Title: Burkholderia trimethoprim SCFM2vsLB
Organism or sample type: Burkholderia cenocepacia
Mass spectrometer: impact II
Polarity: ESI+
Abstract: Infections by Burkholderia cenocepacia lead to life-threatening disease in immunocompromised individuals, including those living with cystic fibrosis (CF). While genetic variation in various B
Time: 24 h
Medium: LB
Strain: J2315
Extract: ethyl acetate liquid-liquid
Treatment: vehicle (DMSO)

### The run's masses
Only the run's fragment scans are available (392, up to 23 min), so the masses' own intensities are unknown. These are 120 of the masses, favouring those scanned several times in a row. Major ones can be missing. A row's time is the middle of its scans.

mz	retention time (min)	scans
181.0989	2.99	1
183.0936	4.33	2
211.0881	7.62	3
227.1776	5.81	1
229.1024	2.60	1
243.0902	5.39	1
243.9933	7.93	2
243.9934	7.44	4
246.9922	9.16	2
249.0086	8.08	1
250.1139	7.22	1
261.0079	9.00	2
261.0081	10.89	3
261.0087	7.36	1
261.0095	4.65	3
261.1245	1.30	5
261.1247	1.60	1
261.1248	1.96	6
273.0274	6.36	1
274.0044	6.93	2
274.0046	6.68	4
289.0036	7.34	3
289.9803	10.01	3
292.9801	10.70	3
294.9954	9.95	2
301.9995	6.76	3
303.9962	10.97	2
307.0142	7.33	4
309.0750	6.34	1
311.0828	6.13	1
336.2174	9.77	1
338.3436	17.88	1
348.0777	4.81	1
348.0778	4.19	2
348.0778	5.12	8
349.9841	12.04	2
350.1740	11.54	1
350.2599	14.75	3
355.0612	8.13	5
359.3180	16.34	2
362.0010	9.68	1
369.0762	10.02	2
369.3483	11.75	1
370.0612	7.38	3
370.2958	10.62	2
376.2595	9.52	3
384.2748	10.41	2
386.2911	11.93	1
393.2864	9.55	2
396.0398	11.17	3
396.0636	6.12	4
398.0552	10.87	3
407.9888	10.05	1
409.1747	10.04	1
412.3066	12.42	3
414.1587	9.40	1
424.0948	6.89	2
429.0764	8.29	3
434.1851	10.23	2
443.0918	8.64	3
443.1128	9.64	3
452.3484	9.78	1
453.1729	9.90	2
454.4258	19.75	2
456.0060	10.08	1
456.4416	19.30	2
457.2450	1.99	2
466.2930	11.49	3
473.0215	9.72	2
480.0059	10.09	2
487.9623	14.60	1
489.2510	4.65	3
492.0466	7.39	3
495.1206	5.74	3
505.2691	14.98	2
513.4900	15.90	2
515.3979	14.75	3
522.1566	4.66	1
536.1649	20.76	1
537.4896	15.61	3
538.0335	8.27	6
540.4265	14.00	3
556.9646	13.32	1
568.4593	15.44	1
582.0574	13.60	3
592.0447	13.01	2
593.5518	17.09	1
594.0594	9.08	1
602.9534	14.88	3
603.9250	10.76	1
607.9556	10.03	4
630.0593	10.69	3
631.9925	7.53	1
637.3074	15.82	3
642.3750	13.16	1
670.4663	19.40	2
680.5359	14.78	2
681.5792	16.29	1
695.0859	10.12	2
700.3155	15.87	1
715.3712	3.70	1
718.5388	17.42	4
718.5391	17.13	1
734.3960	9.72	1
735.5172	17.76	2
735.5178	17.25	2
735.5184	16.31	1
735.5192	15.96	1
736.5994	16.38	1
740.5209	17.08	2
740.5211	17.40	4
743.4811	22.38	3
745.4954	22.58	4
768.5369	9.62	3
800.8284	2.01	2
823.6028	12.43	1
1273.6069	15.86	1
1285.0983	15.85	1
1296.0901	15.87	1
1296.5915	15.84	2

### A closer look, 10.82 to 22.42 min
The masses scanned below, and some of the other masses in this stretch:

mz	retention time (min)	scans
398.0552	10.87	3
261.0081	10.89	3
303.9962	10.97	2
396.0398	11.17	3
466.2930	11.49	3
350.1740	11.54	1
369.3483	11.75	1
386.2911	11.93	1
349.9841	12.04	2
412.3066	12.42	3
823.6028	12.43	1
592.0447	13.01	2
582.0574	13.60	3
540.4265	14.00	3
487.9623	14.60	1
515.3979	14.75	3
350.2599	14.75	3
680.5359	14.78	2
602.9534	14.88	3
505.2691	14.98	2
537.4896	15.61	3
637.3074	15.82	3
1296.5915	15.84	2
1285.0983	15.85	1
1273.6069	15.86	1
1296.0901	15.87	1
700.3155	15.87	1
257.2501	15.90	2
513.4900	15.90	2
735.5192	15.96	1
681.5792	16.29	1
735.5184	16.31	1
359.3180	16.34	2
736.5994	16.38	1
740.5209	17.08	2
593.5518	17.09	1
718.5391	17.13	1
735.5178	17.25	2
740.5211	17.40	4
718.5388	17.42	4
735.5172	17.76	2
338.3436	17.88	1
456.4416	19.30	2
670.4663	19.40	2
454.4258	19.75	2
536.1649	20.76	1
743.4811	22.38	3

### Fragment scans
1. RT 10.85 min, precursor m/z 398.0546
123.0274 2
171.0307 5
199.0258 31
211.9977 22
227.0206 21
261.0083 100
Formula candidates: C16H16NO9S+, score 0.66. Top candidate: [M+H]+ of C16H15NO9S.

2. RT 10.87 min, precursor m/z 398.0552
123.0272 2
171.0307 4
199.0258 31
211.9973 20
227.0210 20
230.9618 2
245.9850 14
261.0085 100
Formula candidates: C16H16NO9S+, score 0.48.

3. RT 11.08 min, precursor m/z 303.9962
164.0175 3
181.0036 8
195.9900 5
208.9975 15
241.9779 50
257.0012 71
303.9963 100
Formula candidates: C10H10NO6S2+, score 0.13.

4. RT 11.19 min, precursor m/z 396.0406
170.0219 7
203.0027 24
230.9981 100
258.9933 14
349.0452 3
Formula candidates: C13H18NO9S2+, score 0.09.

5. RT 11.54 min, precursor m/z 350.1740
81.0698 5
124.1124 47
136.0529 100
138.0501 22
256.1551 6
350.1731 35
Formula candidates: C14H28N3O5S+, score 0.18. Small ions: 124.1124 C8H14N+.

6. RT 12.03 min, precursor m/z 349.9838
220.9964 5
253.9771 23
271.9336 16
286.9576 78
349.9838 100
Reads as inorganic or metal-containing ion. This scan alone may not settle the call. (p = 0.78)

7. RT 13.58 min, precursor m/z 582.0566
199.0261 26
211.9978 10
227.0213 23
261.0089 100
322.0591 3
Formula candidates: C19H20NO20+, score 0.09.

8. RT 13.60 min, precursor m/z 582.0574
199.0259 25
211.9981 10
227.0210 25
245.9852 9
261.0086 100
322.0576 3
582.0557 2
Formula candidates: C19H20NO20+, score 0.09.

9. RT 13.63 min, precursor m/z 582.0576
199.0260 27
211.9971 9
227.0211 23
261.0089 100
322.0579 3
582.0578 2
Formula candidates: C19H20NO20+, score 0.09.

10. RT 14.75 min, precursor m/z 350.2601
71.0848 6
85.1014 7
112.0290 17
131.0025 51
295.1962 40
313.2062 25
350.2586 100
Small ions: 85.1014 C6H13+, 71.0848 C5H11+.

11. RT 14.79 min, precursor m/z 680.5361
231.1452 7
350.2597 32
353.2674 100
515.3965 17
Formula candidates: C40H75NO5P+, score 0.09.

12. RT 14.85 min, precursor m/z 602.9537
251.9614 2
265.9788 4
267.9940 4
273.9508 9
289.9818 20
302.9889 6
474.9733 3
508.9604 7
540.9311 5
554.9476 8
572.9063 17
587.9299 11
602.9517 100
Reads as inorganic or metal-containing ion. (p = 0.80)

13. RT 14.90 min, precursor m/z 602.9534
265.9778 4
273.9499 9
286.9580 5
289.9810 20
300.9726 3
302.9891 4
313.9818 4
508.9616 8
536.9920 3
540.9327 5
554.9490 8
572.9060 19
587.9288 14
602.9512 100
Reads as inorganic or metal-containing ion. (p = 0.80)

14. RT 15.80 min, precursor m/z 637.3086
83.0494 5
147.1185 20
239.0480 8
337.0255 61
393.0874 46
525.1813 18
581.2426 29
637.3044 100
[M+H]+ of C33H50O8P2; best candidate, uncertain: CC(C)(C)c1ccc(OP2(=O)OCC3(CO2)COP(=O)(Oc2ccc(C(C)(C)C)cc2C(C)(C)C)OC3)c(C(C)(C)C)c1. (p = 0.64).
Annotated peaks: 637.3044 = C33H51O8P2+ precursor; 581.2426 = C29H43O8P2+ (loss of C4H8); 525.1813 = C25H35O8P2+; 393.0874 = C15H23O8P2+; 147.1185 = C11H15+; 83.0494 = C5H7O+
Structure candidates for C33H50O8P2 [M+H]+, most likely first: CC(C)(C)c1ccc(OP2(=O)OCC3(CO2)COP(=O)(Oc2ccc(C(C)(C)C)cc2C(C)(C)C)OC3)c(C(C)(C)C)c1 0.64; none of these 0.36

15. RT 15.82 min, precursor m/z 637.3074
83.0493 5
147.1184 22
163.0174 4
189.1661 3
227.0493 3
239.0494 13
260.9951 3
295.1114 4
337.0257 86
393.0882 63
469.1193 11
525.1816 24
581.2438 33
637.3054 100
Tentative composition C33H51O8P2+. (p = 0.77).
Annotated peaks: 637.3054 = C33H51O8P2+ precursor; 581.2438 = C29H43O8P2+ (loss of C4H8); 525.1816 = C25H35O8P2+; 469.1193 = C21H27O8P2+; 393.0882 = C15H23O8P2+; 147.1184 = C11H15+; 83.0493 = C5H7O+

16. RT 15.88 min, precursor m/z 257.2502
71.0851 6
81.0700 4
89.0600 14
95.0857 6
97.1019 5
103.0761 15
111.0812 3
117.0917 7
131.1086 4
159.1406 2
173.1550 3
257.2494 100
Tentative composition C16H33O2+. May be an in-source fragment. (p = 0.64).
Annotated peaks: 257.2494 = C16H33O2+ precursor; 173.1550 = C10H21O2+ (loss of C6H12); 117.0917 = C6H13O2+; 111.0812 = C7H11O+; 103.0761 = C5H11O2+; 97.1019 = C7H13+; 95.0857 = C7H11+; 81.0700 = C6H9+; 71.0851 = C5H11+

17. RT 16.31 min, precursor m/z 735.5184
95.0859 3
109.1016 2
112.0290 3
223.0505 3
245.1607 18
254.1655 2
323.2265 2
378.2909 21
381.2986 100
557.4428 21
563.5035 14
Tentative composition C39H76O10P+.
Annotated peaks: 563.5035 = C36H67O4+; 381.2986 = C23H41O4+

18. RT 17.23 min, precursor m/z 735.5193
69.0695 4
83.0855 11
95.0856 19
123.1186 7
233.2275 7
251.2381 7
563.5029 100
C39H76O10P+; most likely C39H75O10P as [M+H]+. No structure assigned. (p = 0.74).
Annotated peaks: 563.5029 = C36H67O4+; 251.2381 = C17H31O+; 233.2275 = C17H29+; 123.1186 = C9H15+; 95.0856 = C7H11+; 83.0855 = C6H11+

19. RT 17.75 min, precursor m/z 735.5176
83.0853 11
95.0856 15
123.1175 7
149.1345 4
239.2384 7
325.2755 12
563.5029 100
C39H76O10P+; most likely C39H75O10P as [M+H]+. No structure assigned. (p = 0.74).
Annotated peaks: 563.5029 = C36H67O4+; 325.2755 = C20H37O3+; 239.2384 = C16H31O+; 123.1175 = C9H15+; 95.0856 = C7H11+; 83.0853 = C6H11+

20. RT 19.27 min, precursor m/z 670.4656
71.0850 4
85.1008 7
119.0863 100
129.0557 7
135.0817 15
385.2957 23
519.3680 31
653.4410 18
Tentative composition C40H64NO7+. (p = 0.70).
Annotated peaks: 653.4410 = C40H61O7+ (loss of NH3); 519.3680 = C31H51O6+; 385.2957 = C22H41O5+; 135.0817 = C9H11O+; 129.0557 = C6H9O3+; 119.0863 = C9H11+; 85.1008 = C6H13+; 71.0850 = C5H11+
Structure candidates for C40H60O7 [M+NH4]+, most likely first: CCCCCCCCCCCCCCCC(=O)OCC(O)C1OC(c2ccc(C)c(C)c2)OC2COC(c3ccc(C)c(C)c3)OC21 (in silico) 0.11; CCCCCCCCCCCCCCCC(=O)OC(CO)C1OC(c2ccc(C)c(C)c2)OC2COC(c3ccc(C)c(C)c3)OC21 (in silico) 0.03; none of these 0.86

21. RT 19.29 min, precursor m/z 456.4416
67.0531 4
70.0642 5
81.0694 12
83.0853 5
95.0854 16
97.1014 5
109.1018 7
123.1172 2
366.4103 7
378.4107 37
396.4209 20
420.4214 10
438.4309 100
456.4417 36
Probably Cer 28:0;O2, C28H57NO3, as [M+H]+. (p = 0.84).
Annotated peaks: 456.4417 = C28H58NO3+ precursor; 438.4309 = C28H56NO2+ (loss of H2O); 420.4214 = C28H54NO+ (loss of 2 H2O); 396.4209 = C26H54NO+ (loss of C2H4O2); 378.4107 = C26H52N+ (loss of C2H6O3); 366.4103 = C25H52N+ (loss of C3H6O3); 109.1018 = C8H13+; 97.1014 = C7H13+; 95.0854 = C7H11+; 83.0853 = C6H11+; 81.0694 = C6H9+; 70.0642 = C4H8N+

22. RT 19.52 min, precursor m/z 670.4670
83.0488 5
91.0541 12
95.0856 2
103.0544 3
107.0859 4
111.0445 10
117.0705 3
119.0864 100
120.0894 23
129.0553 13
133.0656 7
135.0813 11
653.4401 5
Tentative composition C40H64NO7+. (p = 0.77).
Annotated peaks: 653.4401 = C40H61O7+ (loss of NH3); 135.0813 = C9H11O+; 133.0656 = C9H9O+; 129.0553 = C6H9O3+; 119.0864 = C9H11+; 111.0445 = C6H7O2+; 91.0541 = C7H7+; 83.0488 = C5H7O+

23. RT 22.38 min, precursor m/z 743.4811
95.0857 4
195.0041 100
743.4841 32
C38H73NaO10P+; most likely C38H73O10P as [M+Na]+. No structure assigned. (p = 0.72). Likely class: Glycerophospholipids.
Annotated peaks: 743.4841 = C38H73NaO10P+ precursor; 95.0857 = C7H11+

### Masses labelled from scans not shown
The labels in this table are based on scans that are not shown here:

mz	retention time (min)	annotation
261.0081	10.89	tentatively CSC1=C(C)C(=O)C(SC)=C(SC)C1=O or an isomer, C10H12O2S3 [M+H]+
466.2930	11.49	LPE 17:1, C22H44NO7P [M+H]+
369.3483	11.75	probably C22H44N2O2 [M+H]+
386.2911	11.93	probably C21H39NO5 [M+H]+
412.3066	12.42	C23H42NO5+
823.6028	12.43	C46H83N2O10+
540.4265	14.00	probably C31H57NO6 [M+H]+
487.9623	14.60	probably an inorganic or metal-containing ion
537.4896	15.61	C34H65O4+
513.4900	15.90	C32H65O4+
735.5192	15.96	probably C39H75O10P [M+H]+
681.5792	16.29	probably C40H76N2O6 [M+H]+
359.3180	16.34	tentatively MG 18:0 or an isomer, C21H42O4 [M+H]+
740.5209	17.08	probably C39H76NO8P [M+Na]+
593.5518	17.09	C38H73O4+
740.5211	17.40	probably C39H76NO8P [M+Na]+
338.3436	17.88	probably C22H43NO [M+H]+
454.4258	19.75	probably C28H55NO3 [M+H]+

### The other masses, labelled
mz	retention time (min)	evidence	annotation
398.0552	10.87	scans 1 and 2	unlabelled
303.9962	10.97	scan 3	unlabelled
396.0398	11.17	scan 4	unlabelled
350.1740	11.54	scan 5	unlabelled
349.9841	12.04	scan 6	probably an inorganic or metal-containing ion
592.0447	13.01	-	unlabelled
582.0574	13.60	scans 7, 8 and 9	unlabelled
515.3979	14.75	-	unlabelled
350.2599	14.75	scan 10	unlabelled
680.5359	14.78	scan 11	unlabelled
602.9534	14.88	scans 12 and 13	probably an inorganic or metal-containing ion
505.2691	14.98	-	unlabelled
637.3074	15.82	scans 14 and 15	tentatively CC(C)(C)c1ccc(OP2(=O)OCC3(CO2)COP(=O)(Oc2ccc(C(C)(C)C)cc2C(C)(C)C)OC3)c(C(C)(C)C)c1, C33H50O8P2 [M+H]+, usually a lab contaminant
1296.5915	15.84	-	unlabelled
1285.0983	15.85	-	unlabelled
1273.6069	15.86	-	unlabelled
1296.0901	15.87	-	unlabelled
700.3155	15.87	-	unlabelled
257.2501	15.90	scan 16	tentatively C16H33O2+
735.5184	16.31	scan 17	tentatively C39H76O10P+
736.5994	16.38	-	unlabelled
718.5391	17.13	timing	probably [M+H]+ of the molecule that gives 740.5209 (C39H76NO8P)
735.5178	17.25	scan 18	probably C39H75O10P [M+H]+
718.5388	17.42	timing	probably [M+H]+ of the molecule that gives 740.5211 (C39H76NO8P)
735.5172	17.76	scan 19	probably C39H75O10P [M+H]+
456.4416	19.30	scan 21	likely Cer 28:0;O2, C28H57NO3 [M+H]+
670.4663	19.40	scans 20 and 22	tentatively C40H64NO7+
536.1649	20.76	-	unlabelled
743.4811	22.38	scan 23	probably C38H73O10P [M+Na]+

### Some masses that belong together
- At 17.08 min, 2 masses probably come from one molecule, C39H76NO8P: 740.5209 [M+Na]+ and 718.5391 [M+H]+.
- At 17.40 min, 2 masses probably come from one molecule, C39H76NO8P: 740.5211 [M+Na]+ and 718.5388 [M+H]+.